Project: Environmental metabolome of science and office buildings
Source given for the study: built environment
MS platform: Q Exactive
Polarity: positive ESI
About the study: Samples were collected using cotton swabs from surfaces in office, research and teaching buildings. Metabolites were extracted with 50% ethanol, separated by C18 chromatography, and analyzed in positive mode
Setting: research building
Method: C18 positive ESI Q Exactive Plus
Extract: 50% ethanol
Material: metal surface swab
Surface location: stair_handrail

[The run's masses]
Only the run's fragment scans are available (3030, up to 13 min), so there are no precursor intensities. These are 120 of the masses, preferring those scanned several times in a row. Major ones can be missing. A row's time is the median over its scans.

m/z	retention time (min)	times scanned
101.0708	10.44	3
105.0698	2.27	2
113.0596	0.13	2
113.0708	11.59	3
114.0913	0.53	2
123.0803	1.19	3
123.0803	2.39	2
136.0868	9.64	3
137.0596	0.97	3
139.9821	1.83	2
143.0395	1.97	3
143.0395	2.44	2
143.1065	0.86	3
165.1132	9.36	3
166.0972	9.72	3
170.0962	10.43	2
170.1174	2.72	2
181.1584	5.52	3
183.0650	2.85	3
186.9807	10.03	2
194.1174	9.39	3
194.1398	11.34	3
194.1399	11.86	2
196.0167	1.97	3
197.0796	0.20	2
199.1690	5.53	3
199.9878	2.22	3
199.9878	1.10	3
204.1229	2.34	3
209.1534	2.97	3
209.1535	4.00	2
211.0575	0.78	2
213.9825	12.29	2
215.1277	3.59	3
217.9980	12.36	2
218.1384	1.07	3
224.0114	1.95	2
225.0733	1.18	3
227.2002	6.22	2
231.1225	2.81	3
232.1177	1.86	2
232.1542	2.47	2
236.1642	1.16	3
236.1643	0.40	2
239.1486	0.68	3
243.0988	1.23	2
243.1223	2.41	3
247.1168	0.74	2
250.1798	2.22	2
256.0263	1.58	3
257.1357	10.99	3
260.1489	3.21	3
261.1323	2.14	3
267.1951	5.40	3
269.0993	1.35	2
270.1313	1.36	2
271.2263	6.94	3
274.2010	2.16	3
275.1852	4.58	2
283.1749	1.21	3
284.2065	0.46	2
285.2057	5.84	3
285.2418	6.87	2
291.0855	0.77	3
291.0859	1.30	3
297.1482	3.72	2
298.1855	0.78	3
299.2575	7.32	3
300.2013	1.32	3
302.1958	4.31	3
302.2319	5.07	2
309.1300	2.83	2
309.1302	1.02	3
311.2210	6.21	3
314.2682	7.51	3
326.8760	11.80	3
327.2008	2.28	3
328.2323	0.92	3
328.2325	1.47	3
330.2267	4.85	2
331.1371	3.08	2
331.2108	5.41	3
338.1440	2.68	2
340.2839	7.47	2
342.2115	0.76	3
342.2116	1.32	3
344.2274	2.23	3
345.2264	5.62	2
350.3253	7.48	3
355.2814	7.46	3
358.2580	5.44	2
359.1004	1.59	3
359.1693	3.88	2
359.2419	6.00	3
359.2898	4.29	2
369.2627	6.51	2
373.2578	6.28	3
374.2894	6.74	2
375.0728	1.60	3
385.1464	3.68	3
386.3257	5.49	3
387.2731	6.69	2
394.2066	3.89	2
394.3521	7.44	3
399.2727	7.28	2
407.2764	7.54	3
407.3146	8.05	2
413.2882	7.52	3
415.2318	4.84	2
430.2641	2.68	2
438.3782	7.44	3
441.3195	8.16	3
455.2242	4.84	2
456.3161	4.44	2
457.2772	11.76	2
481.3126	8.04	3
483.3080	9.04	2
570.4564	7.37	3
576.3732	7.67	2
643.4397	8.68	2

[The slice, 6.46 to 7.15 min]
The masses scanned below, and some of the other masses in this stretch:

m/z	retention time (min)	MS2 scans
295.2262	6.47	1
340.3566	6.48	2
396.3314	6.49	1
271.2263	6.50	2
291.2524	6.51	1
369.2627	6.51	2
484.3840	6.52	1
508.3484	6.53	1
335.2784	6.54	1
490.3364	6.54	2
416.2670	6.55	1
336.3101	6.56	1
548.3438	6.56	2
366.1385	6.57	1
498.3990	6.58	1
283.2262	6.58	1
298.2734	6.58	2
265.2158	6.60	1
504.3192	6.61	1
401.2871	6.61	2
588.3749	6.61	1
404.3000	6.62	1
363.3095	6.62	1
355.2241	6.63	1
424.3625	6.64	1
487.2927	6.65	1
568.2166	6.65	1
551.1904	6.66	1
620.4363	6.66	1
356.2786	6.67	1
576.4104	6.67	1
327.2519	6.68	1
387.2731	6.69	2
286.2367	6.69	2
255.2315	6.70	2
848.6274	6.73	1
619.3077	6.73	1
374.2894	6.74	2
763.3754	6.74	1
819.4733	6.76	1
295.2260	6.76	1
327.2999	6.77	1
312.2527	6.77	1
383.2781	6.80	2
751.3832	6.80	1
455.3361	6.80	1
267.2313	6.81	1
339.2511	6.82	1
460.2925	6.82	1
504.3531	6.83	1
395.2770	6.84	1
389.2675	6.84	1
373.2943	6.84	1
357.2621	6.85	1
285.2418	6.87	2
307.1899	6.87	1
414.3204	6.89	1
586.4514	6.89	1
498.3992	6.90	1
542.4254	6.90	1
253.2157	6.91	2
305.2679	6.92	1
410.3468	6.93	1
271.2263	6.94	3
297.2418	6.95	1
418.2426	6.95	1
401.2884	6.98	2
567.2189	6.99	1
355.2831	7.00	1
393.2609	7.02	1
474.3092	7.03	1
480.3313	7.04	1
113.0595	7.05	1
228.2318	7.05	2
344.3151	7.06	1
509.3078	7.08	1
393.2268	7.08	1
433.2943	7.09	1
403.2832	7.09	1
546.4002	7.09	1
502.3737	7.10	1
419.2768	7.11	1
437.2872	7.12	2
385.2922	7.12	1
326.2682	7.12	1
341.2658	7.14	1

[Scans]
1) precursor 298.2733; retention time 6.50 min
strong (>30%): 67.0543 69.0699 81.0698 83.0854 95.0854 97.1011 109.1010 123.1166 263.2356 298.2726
Level 3: related to FA 18:1 amide, with +O (+15.9949 Da). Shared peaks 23, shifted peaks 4. Likely C18H35NO2, observed as [M+H]+. The formula is firmer than the structure.
Fragment ions: 298.2726 = C18H36NO2+ precursor | 263.2356 = C18H31O+ (loss of H2O + NH3) | 123.1166 = C9H15+ | 109.1010 = C8H13+ | 97.1011 = C7H13+ | 95.0854 = C7H11+ | 83.0854 = C6H11+ | 81.0698 = C6H9+ | 69.0699 = C5H9+ | 67.0543 = C5H7+

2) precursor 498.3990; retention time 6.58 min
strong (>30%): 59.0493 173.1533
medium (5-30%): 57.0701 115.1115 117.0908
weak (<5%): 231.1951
Likely formula C25H52O8 ([M+NH4]+, ion C25H56NO8+). (p = 0.96). Likely class: Organooxygen compounds.
Possible structures for C25H52O8 [M+NH4]+ (probability): CCCCOCC(C)OCC(C)OCC(C)OCC(C)OCC(C)OCC(C)OCC(C)O (0.36) | CCCCOC(C)COC(C)COC(C)COC(C)COC(C)COC(C)COC(C)CO (0.07) | CCC(C)OCC(C)OCC(C)OCC(C)OCC(C)OCC(C)OCC(C)OCC(C)O (0.05) | CC(C)COC(C)COC(C)COC(C)COC(C)COC(C)COC(C)COC(C)CO (0.04) | none of these (0.48)
Fragment ions: 173.1533 = C10H21O2+ | 117.0908 = C6H13O2+ | 115.1115 = C7H15O+ | 59.0493 = C3H7O+ | 57.0701 = C4H9+

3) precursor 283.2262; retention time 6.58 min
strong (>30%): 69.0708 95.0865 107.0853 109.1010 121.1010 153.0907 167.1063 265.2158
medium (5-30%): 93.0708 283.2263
Likely formula C17H30O3 ([M+H]+, ion C17H31O3+). (p = 0.93).
Fragment ions: 283.2263 = C17H31O3+ precursor | 265.2158 = C17H29O2+ (loss of H2O) | 167.1063 = C10H15O2+ | 153.0907 = C9H13O2+ | 121.1010 = C9H13+ | 109.1010 = C8H13+ | 107.0853 = C8H11+

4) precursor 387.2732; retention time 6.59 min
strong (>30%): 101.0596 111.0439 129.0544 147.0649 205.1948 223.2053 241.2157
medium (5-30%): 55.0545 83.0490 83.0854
Likely formula C21H38O6 ([M+H]+, ion C21H39O6+). (p = 0.99). Likely class: Fatty Acyls.
Fragment ions: 241.2157 = C15H29O2+ | 223.2053 = C15H27O+ | 205.1948 = C15H25+ | 147.0649 = C6H11O4+ | 129.0544 = C6H9O3+ | 111.0439 = C6H7O2+ | 101.0596 = C5H9O2+ | 83.0854 = C6H11+ | 83.0490 = C5H7O+ | 55.0545 = C4H7+

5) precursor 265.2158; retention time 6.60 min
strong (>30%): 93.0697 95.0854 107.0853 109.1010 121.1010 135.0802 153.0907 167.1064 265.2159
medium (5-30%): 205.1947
Comes out with scan 3, and the two masses fit one molecule, C17H30O3, as [M+H]+ there and [M+H-H2O]+ here. So this ion is probably C17H29O2+.
Fragment ions: 265.2159 = C17H29O2+ precursor | 205.1947 = C15H25+ (loss of C2H4O2) | 167.1064 = C10H15O2+ (loss of C7H14) | 153.0907 = C9H13O2+ | 135.0802 = C9H11O+ | 121.1010 = C9H13+ | 109.1010 = C8H13+ | 107.0853 = C8H11+ | 95.0854 = C7H11+ | 93.0697 = C7H9+

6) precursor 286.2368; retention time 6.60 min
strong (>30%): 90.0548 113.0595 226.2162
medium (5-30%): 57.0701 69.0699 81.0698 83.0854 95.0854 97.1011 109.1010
Composition C16H32NO3+; not identified further. (p = 0.99).
Fragment ions: 226.2162 = C14H28NO+ (loss of C2H4O2) | 113.0595 = C6H9O2+ | 109.1010 = C8H13+ | 97.1011 = C7H13+ | 95.0854 = C7H11+ | 90.0548 = C3H8NO2+ | 83.0854 = C6H11+ | 81.0698 = C6H9+ | 69.0699 = C5H9+ | 57.0701 = C4H9+

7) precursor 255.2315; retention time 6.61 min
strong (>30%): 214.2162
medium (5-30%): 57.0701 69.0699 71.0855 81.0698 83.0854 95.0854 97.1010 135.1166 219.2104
Composition C16H31O2+; not identified further. (p = 1.00). Likely class: Fatty Acyls.
Fragment ions: 219.2104 = C16H27+ (loss of 2 H2O) | 135.1166 = C10H15+ | 97.1010 = C7H13+ | 95.0854 = C7H11+ | 83.0854 = C6H11+ | 81.0698 = C6H9+ | 71.0855 = C5H11+ | 69.0699 = C5H9+ | 57.0701 = C4H9+

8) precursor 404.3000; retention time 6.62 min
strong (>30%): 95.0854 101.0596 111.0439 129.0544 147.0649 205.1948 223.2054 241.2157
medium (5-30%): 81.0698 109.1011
Elutes with scan 4, and the two masses fit one molecule, C21H38O6, as [M+H]+ there and [M+NH4]+ here. The ion is then C21H42NO6+.
Fragment ions: 241.2157 = C15H29O2+ | 223.2054 = C15H27O+ | 205.1948 = C15H25+ | 147.0649 = C6H11O4+ | 129.0544 = C6H9O3+ | 111.0439 = C6H7O2+ | 109.1011 = C8H13+ | 101.0596 = C5H9O2+ | 95.0854 = C7H11+ | 81.0698 = C6H9+

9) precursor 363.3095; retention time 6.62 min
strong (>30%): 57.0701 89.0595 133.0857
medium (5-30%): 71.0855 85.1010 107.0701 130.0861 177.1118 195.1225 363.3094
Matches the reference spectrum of 3,6,9,12-Tetraoxatetracosan-1-ol. Formula C20H42O5, ion [M+H]+, structure CCCCCCCCCCCCOCCOCCOCCOCCO. The spectrum does not place double bonds or branches.
Fragment ions: 363.3094 = C20H43O5+ precursor | 195.1225 = C8H19O5+ | 107.0701 = C4H11O3+ | 85.1010 = C6H13+ | 71.0855 = C5H11+ | 57.0701 = C4H9+

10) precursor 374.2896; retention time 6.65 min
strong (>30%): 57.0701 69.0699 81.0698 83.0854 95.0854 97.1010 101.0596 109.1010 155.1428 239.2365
Ion formula probably C20H40NO5+. (p = 0.86).
Fragment ions: 239.2365 = C16H31O+ | 155.1428 = C10H19O+ | 109.1010 = C8H13+ | 101.0596 = C5H9O2+ | 97.1010 = C7H13+ | 95.0854 = C7H11+ | 83.0854 = C6H11+ | 81.0698 = C6H9+ | 69.0699 = C5H9+ | 57.0701 = C4H9+

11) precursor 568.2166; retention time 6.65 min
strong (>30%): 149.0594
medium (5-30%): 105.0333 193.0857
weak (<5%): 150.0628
Likely formula C30H30O10 ([M+NH4]+, ion C30H34NO10+). (p = 0.99).
Possible structures for C30H30O10 [M+NH4]+ (probability): O=C(OCCOCCOC(=O)c1ccccc1C(=O)OCCOCCOC(=O)c1ccccc1)c1ccccc1 (in silico) (0.19) | none of these (0.81)
Fragment ions: 193.0857 = C11H13O3+ | 149.0594 = C9H9O2+ | 105.0333 = C7H5O+

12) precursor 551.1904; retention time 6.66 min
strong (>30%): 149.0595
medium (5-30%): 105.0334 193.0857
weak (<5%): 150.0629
Appears at about the same time as scan 11, and the two masses fit one molecule, C30H30O10, as [M+NH4]+ there and [M+H]+ here. That would make the ion C30H31O10+.
Fragment ions: 193.0857 = C11H13O3+ | 149.0595 = C9H9O2+ | 105.0334 = C7H5O+

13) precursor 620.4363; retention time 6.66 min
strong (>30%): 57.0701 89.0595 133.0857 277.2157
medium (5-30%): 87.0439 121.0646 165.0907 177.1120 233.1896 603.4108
Level 3: related to the [M+NH4]+ ion of Nonoxynol-9, CCCCCCCCCc1ccc(OCCOCCOCCOCCOCCOCCOCCOCCOCCO)cc1, with -CH2 (-14.0157 Da). 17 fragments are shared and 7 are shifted. Formula C32H58O10, [M+NH4]+. Suggests one CH2 fewer (demethylated form or lower homolog). The scaffold is a hypothesis.
Fragment ions: 603.4108 = C32H59O10+ (loss of NH3) | 277.2157 = C18H29O2+ | 233.1896 = C16H25O+ | 177.1120 = C8H17O4+ | 165.0907 = C10H13O2+ | 133.0857 = C6H13O3+ | 121.0646 = C8H9O+ | 89.0595 = C4H9O2+ | 87.0439 = C4H7O2+ | 57.0701 = C4H9+

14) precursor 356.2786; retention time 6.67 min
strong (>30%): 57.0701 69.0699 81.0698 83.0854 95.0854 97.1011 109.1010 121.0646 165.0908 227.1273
Composition C20H38NO4+; not identified further. (p = 0.99).
Fragment ions: 227.1273 = C12H19O4+ | 165.0908 = C10H13O2+ | 121.0646 = C8H9O+ | 109.1010 = C8H13+ | 97.1011 = C7H13+ | 95.0854 = C7H11+ | 83.0854 = C6H11+ | 81.0698 = C6H9+ | 69.0699 = C5H9+ | 57.0701 = C4H9+

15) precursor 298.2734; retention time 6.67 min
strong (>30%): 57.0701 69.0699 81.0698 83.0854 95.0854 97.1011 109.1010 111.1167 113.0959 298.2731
Composition C18H36NO2+; not identified further. (p = 1.00).
Fragment ions: 298.2731 = C18H36NO2+ precursor | 113.0959 = C7H13O+ | 111.1167 = C8H15+ | 109.1010 = C8H13+ | 97.1011 = C7H13+ | 95.0854 = C7H11+ | 83.0854 = C6H11+ | 81.0698 = C6H9+ | 69.0699 = C5H9+ | 57.0701 = C4H9+

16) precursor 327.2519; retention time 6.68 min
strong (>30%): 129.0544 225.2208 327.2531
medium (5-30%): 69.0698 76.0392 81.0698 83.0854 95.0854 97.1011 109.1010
Ion formula probably C19H35O4+. A better scan would help confirm this. (p = 0.82).
Fragment ions: 327.2531 = C19H35O4+ precursor | 225.2208 = C15H29O+ | 129.0544 = C6H9O3+ | 109.1010 = C8H13+ | 97.1011 = C7H13+ | 95.0854 = C7H11+ | 83.0854 = C6H11+ | 81.0698 = C6H9+ | 69.0698 = C5H9+

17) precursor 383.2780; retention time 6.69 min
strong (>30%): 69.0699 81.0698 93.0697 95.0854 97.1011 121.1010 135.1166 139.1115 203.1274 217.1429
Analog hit: FA 16:1 | [M+H-H2O]+ | delta +146.0579 | +C6H10O4. 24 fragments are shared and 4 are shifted. Ion formula C22H39O5+. The formula is firmer than the structure.
Fragment ions: 217.1429 = C11H21O4+ | 203.1274 = C10H19O4+ | 139.1115 = C9H15O+ | 135.1166 = C10H15+ | 121.1010 = C9H13+ | 97.1011 = C7H13+ | 95.0854 = C7H11+ | 93.0697 = C7H9+ | 81.0698 = C6H9+ | 69.0699 = C5H9+

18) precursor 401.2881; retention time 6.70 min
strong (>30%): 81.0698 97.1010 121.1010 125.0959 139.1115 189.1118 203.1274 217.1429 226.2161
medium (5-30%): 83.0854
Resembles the [M+H-H2O]+ spectrum of 16-hydroxypalmitic acid (O=C(O)CCCCCCCCCCCCCCCO, m/z 255.2319); the precursor differs by +C6H10O4. (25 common, 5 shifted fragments) That gives C22H41O6+. The formula is firmer than the structure.
Fragment ions: 217.1429 = C11H21O4+ | 203.1274 = C10H19O4+ | 139.1115 = C9H15O+ | 125.0959 = C8H13O+ | 121.1010 = C9H13+ | 97.1010 = C7H13+ | 83.0854 = C6H11+ | 81.0698 = C6H9+

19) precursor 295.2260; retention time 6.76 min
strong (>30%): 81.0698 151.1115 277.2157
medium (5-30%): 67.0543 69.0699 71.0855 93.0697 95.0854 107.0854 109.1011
Likely formula C18H30O3 ([M+H]+, ion C18H31O3+). (p = 0.87).
Fragment ions: 277.2157 = C18H29O2+ (loss of H2O) | 151.1115 = C10H15O+ | 109.1011 = C8H13+ | 107.0854 = C8H11+ | 95.0854 = C7H11+ | 93.0697 = C7H9+ | 81.0698 = C6H9+ | 71.0855 = C5H11+ | 69.0699 = C5H9+ | 67.0543 = C5H7+

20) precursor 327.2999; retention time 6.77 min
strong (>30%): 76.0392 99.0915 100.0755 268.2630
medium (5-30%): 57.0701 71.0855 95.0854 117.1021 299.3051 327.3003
Likely formula C19H38N2O2 ([M+H]+, ion C19H39N2O2+). (p = 0.95).
Fragment ions: 327.3003 = C19H39N2O2+ precursor | 299.3051 = C18H39N2O+ (loss of CO) | 268.2630 = C17H34NO+ (loss of C2H5NO) | 117.1021 = C5H13N2O+ | 100.0755 = C5H10NO+ | 99.0915 = C5H11N2+ | 95.0854 = C7H11+ | 76.0392 = C2H6NO2+ | 71.0855 = C5H11+ | 57.0701 = C4H9+

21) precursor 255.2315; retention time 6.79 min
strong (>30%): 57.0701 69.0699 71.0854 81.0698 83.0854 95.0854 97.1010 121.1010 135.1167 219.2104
Composition C16H31O2+; not identified further. (p = 1.00).
Fragment ions: 219.2104 = C16H27+ (loss of 2 H2O) | 135.1167 = C10H15+ | 121.1010 = C9H13+ | 97.1010 = C7H13+ | 95.0854 = C7H11+ | 83.0854 = C6H11+ | 81.0698 = C6H9+ | 71.0854 = C5H11+ | 69.0699 = C5H9+ | 57.0701 = C4H9+

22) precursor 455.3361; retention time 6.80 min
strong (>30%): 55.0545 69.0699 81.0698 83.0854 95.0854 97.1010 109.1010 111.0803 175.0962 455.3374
C26H47O6+ fits the precursor's mass; [M+H]+ of C26H46O6. Structure not assigned.
Fragment ions: 455.3374 = C26H47O6+ precursor | 175.0962 = C8H15O4+ | 111.0803 = C7H11O+ | 109.1010 = C8H13+ | 97.1010 = C7H13+ | 95.0854 = C7H11+ | 83.0854 = C6H11+ | 81.0698 = C6H9+ | 69.0699 = C5H9+ | 55.0545 = C4H7+

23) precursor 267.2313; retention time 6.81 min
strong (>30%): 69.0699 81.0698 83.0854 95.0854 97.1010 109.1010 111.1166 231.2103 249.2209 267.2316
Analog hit: FA 18:2 | [M+H]+ | delta -14.0157 | -CH2. (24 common, 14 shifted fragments) Likely C17H30O2, observed as [M+H]+. Reads as one CH2 fewer (demethylated form or lower homolog). The link is tentative.
Fragment ions: 267.2316 = C17H31O2+ precursor | 249.2209 = C17H29O+ (loss of H2O) | 231.2103 = C17H27+ (loss of 2 H2O) | 111.1166 = C8H15+ | 109.1010 = C8H13+ | 97.1010 = C7H13+ | 95.0854 = C7H11+ | 83.0854 = C6H11+ | 81.0698 = C6H9+ | 69.0699 = C5H9+

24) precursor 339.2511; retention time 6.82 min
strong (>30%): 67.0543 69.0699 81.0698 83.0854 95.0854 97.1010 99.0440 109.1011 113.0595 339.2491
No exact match. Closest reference: MG 16:1 ([M+H-H2O]+ 311.2581), shifted by +27.9949 (+CO). 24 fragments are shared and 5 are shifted. That gives C20H35O4+. The scaffold is a hypothesis.
Fragment ions: 339.2491 = C20H35O4+ precursor | 113.0595 = C6H9O2+ | 109.1011 = C8H13+ | 99.0440 = C5H7O2+ | 97.1010 = C7H13+ | 95.0854 = C7H11+ | 83.0854 = C6H11+ | 81.0698 = C6H9+ | 69.0699 = C5H9+ | 67.0543 = C5H7+

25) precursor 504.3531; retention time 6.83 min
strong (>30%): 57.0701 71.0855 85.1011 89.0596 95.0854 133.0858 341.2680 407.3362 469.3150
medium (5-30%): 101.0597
Neutral losses: H2O + NH3 to 469.3150. Tentative formulas, best first: C26H50NO8+ 0.53. If C26H50NO8+: assigned ions: 469.3150 C26H45O7+, 407.3362 C22H47O6+, 341.2680 C20H37O4+, 133.0858 C6H13O3+, 101.0597 C5H9O2+, 95.0854 C7H11+, 89.0596 C4H9O2+, 85.1011 C6H13+, 71.0855 C5H11+, 57.0701 C4H9+.

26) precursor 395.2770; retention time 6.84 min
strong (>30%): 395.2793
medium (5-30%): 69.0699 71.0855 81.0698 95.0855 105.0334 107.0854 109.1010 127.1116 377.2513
Low-mass fragments fit 127.1116 C8H15O+, 109.1010 C8H13+, 107.0854 C8H11+, 95.0855 C7H11+, 81.0698 C6H9+, 71.0855 C5H11+, 69.0699 C5H9+.

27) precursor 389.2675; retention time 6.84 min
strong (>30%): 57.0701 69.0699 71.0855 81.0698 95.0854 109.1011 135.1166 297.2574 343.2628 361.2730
Composition C24H37O4+; not identified further. (p = 0.92).
Fragment ions: 361.2730 = C23H37O3+ (loss of CO) | 343.2628 = C23H35O2+ (loss of CH2O2) | 297.2574 = C22H33+ (loss of C2H4O4) | 135.1166 = C10H15+ | 109.1011 = C8H13+ | 95.0854 = C7H11+ | 81.0698 = C6H9+ | 71.0855 = C5H11+ | 69.0699 = C5H9+ | 57.0701 = C4H9+

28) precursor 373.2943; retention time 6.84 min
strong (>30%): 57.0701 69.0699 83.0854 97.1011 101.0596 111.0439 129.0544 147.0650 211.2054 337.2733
Likely formula C21H40O5 ([M+H]+, ion C21H41O5+). (p = 0.76).
Fragment ions: 337.2733 = C21H37O3+ (loss of 2 H2O) | 211.2054 = C14H27O+ | 147.0650 = C6H11O4+ | 129.0544 = C6H9O3+ | 111.0439 = C6H7O2+ | 101.0596 = C5H9O2+ | 97.1011 = C7H13+ | 83.0854 = C6H11+ | 69.0699 = C5H9+ | 57.0701 = C4H9+

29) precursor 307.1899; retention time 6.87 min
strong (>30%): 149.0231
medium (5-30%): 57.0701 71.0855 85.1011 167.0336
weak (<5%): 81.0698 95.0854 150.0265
Composition C18H27O4+; not identified further. (p = 1.00). Likely class: Benzene and substituted derivatives.
Fragment ions: 167.0336 = C8H7O4+ | 149.0231 = C8H5O3+ | 85.1011 = C6H13+ | 71.0855 = C5H11+ | 57.0701 = C4H9+

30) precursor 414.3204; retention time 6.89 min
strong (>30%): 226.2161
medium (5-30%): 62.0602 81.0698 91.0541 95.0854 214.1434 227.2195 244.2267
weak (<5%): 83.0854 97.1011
Likely formula C23H43NO5 ([M+H]+, ion C23H44NO5+). (p = 0.91). Likely class: Fatty Acyls.
Possible structures for C23H43NO5 [M+H]+ (probability): CCCCCCCCCCCC(=O)NCCOC(=O)CCCCCCCC(=O)O (in silico) (0.13) | none of these (0.87)
Fragment ions: 244.2267 = C14H30NO2+ | 226.2161 = C14H28NO+ | 214.1434 = C11H20NO3+ | 97.1011 = C7H13+ | 95.0854 = C7H11+ | 91.0541 = C7H7+ | 83.0854 = C6H11+ | 81.0698 = C6H9+ | 62.0602 = C2H8NO+

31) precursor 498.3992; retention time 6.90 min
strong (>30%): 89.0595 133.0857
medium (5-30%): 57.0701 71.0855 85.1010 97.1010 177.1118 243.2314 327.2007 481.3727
Tentatively CCCCCCCCCCCOCCOCCOCCOCCOCCOCCOCCO or a related isomer (C25H52O8, [M+NH4]+). (p = 0.54). Likely class: Organooxygen compounds.
Fragment ions: 481.3727 = C25H53O8+ (loss of NH3) | 327.2007 = C14H31O8+ | 243.2314 = C15H31O2+ | 177.1118 = C8H17O4+ | 133.0857 = C6H13O3+ | 97.1010 = C7H13+ | 89.0595 = C4H9O2+ | 85.1010 = C6H13+ | 71.0855 = C5H11+ | 57.0701 = C4H9+

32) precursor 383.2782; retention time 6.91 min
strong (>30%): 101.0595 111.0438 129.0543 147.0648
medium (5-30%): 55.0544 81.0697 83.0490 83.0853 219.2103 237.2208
Composition C22H39O5+; not identified further. (p = 0.99).
Fragment ions: 237.2208 = C16H29O+ | 219.2103 = C16H27+ | 147.0648 = C6H11O4+ | 129.0543 = C6H9O3+ | 111.0438 = C6H7O2+ | 101.0595 = C5H9O2+ | 83.0853 = C6H11+ | 83.0490 = C5H7O+ | 81.0697 = C6H9+ | 55.0544 = C4H7+

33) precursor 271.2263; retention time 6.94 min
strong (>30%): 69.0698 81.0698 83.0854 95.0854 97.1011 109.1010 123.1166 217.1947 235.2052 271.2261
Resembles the [M+H]+ spectrum of 8-hydroxy-8-(3-octyloxiran-2-yl)octanoic acid (CCCCCCCCC1OC1C(O)CCCCCCC(=O)O, m/z 315.2530); the precursor differs by -C2H4O. (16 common, 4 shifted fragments) Ion C16H31O3+, neutral C16H30O3. The link is tentative.
Fragment ions: 271.2261 = C16H31O3+ precursor | 235.2052 = C16H27O+ (loss of 2 H2O) | 217.1947 = C16H25+ (loss of 3 H2O) | 123.1166 = C9H15+ | 109.1010 = C8H13+ | 97.1011 = C7H13+ | 95.0854 = C7H11+ | 83.0854 = C6H11+ | 81.0698 = C6H9+ | 69.0698 = C5H9+

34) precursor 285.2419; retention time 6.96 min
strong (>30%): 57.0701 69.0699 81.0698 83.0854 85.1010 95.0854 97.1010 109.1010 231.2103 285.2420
Composition C17H33O3+; not identified further. (p = 1.00).
Fragment ions: 285.2420 = C17H33O3+ precursor | 231.2103 = C17H27+ (loss of 3 H2O) | 109.1010 = C8H13+ | 97.1010 = C7H13+ | 95.0854 = C7H11+ | 85.1010 = C6H13+ | 83.0854 = C6H11+ | 81.0698 = C6H9+ | 69.0699 = C5H9+ | 57.0701 = C4H9+

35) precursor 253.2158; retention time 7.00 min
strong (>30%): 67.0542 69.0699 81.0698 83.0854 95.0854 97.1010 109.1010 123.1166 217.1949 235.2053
Comes out with scan 33, and the two masses fit one molecule, C16H30O3, as [M+H]+ there and [M+H-H2O]+ here. The ion is then C16H29O2+.
Fragment ions: 235.2053 = C16H27O+ (loss of H2O) | 217.1949 = C16H25+ (loss of 2 H2O) | 123.1166 = C9H15+ | 109.1010 = C8H13+ | 97.1010 = C7H13+ | 95.0854 = C7H11+ | 83.0854 = C6H11+ | 81.0698 = C6H9+ | 69.0699 = C5H9+ | 67.0542 = C5H7+

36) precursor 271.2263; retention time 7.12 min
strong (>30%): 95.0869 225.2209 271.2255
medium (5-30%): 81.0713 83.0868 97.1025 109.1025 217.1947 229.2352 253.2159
Composition C16H31O3+; not identified further. A better scan would help confirm this.

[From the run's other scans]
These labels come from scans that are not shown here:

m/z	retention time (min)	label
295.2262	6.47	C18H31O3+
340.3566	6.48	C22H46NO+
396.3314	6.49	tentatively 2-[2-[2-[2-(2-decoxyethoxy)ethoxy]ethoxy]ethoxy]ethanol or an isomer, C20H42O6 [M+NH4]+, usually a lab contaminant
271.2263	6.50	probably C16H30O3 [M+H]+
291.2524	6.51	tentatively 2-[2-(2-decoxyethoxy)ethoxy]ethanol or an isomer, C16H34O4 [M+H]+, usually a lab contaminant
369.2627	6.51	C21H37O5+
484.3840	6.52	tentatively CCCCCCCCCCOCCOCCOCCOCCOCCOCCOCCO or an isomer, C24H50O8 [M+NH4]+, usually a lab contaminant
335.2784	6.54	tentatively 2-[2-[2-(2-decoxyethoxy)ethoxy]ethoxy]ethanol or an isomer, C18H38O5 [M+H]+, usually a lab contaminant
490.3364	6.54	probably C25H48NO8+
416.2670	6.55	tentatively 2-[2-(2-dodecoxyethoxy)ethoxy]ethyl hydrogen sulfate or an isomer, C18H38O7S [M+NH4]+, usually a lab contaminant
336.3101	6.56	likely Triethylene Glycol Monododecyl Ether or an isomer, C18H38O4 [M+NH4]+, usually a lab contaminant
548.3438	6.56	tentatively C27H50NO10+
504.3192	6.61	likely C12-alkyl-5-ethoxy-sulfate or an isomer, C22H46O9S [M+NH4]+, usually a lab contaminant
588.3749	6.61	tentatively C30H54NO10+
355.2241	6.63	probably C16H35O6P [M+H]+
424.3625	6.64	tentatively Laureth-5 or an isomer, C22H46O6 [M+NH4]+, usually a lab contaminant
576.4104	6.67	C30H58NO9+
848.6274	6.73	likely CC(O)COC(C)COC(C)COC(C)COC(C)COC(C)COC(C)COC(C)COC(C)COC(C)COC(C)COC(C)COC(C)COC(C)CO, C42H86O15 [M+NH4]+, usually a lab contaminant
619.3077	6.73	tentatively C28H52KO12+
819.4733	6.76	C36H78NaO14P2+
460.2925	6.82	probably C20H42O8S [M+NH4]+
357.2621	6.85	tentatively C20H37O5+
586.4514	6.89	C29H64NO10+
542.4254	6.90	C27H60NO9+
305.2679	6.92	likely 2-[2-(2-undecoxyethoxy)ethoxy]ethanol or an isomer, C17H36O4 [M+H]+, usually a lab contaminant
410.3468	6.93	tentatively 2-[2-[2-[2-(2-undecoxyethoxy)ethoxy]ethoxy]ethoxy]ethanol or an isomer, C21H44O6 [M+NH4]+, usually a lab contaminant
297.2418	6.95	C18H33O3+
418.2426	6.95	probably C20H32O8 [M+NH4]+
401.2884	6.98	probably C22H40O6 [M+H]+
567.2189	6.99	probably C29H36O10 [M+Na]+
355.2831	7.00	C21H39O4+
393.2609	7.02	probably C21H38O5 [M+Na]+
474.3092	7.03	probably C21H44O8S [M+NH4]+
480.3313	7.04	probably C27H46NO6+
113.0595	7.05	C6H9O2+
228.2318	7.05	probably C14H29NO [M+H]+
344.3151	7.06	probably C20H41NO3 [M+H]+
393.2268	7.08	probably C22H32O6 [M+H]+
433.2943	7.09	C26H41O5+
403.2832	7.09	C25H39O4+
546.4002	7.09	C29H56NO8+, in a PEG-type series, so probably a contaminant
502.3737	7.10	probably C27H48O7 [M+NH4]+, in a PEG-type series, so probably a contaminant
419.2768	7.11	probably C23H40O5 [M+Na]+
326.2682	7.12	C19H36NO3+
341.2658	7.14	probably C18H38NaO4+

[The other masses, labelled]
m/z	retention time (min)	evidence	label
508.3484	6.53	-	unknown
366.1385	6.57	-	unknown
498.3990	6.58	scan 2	probably C25H52O8 [M+NH4]+
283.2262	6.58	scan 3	probably C17H30O3 [M+H]+
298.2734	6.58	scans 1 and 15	probably C18H35NO2 [M+H]+
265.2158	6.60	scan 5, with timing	probably [M+H-H2O]+ of the molecule that gives 283.2262 (C17H30O3)
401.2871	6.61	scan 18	C22H41O6+
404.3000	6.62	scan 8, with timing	probably [M+NH4]+ of the molecule that gives 387.2731 (C21H38O6)
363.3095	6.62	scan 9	putatively 3,6,9,12-Tetraoxatetracosan-1-ol or an isomer, C20H42O5 [M+H]+, usually a lab contaminant
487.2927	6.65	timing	probably [M+H]+ of the molecule that gives 504.3192 (likely C12-alkyl-5-ethoxy-sulfate or an isomer), usually a lab contaminant
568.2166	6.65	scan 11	probably C30H30O10 [M+NH4]+
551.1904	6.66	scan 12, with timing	probably [M+H]+ of the molecule that gives 568.2166 (C30H30O10)
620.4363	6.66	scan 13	probably C32H58O10 [M+NH4]+
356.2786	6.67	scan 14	C20H38NO4+
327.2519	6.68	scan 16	tentatively C19H35O4+
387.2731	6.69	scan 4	probably C21H38O6 [M+H]+
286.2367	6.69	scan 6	C16H32NO3+
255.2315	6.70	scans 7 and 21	C16H31O2+
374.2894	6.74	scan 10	tentatively C20H40NO5+
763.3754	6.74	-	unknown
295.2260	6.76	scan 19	probably C18H30O3 [M+H]+
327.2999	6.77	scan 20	probably C19H38N2O2 [M+H]+
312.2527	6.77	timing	probably [M+NH4]+ of the molecule that gives 295.2260 (C18H30O3)
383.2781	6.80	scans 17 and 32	C22H39O5+
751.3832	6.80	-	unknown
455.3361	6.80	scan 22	probably C26H46O6 [M+H]+
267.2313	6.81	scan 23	probably C17H30O2 [M+H]+
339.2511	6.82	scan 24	C20H35O4+
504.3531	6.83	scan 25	unknown
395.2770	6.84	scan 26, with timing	probably [M+Na]+ of the molecule that gives 373.2943 (C21H40O5)
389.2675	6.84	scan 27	C24H37O4+
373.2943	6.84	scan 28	probably C21H40O5 [M+H]+
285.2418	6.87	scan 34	C17H33O3+
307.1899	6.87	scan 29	C18H27O4+
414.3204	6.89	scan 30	probably C23H43NO5 [M+H]+, in a PEG-type series, so probably a contaminant
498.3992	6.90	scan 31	tentatively CCCCCCCCCCCOCCOCCOCCOCCOCCOCCOCCO or an isomer, C25H52O8 [M+NH4]+, usually a lab contaminant
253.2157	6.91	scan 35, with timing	probably [M+H-H2O]+ of the molecule that gives 271.2263 (C16H30O3)
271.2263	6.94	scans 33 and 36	probably C16H30O3 [M+H]+
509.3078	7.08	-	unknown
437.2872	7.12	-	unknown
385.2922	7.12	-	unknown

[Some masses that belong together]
- At 6.58 min, 2 masses probably come from one molecule, C17H30O3: 283.2262 [M+H]+ and 265.2158 [M+H-H2O]+.
- At 6.61 min, 2 masses probably come from one molecule, likely C12-alkyl-5-ethoxy-sulfate or an isomer (C22H46O9S), usually a lab contaminant: 504.3192 [M+NH4]+ and 487.2927 [M+H]+.
- At 6.65 min, 2 masses probably come from one molecule, C30H30O10: 568.2166 [M+NH4]+ and 551.1904 [M+H]+.
- At 6.69 min, 2 masses probably come from one molecule, C21H38O6: 387.2731 [M+H]+ and 404.3000 [M+NH4]+.
- At 6.76 min, 2 masses probably come from one molecule, C18H30O3: 295.2260 [M+H]+ and 312.2527 [M+NH4]+.
- At 6.84 min, 2 masses probably come from one molecule, C21H40O5: 373.2943 [M+H]+ and 395.2770 [M+Na]+.
- At 6.94 min, 2 masses probably come from one molecule, C16H30O3: 271.2263 [M+H]+ and 253.2157 [M+H-H2O]+.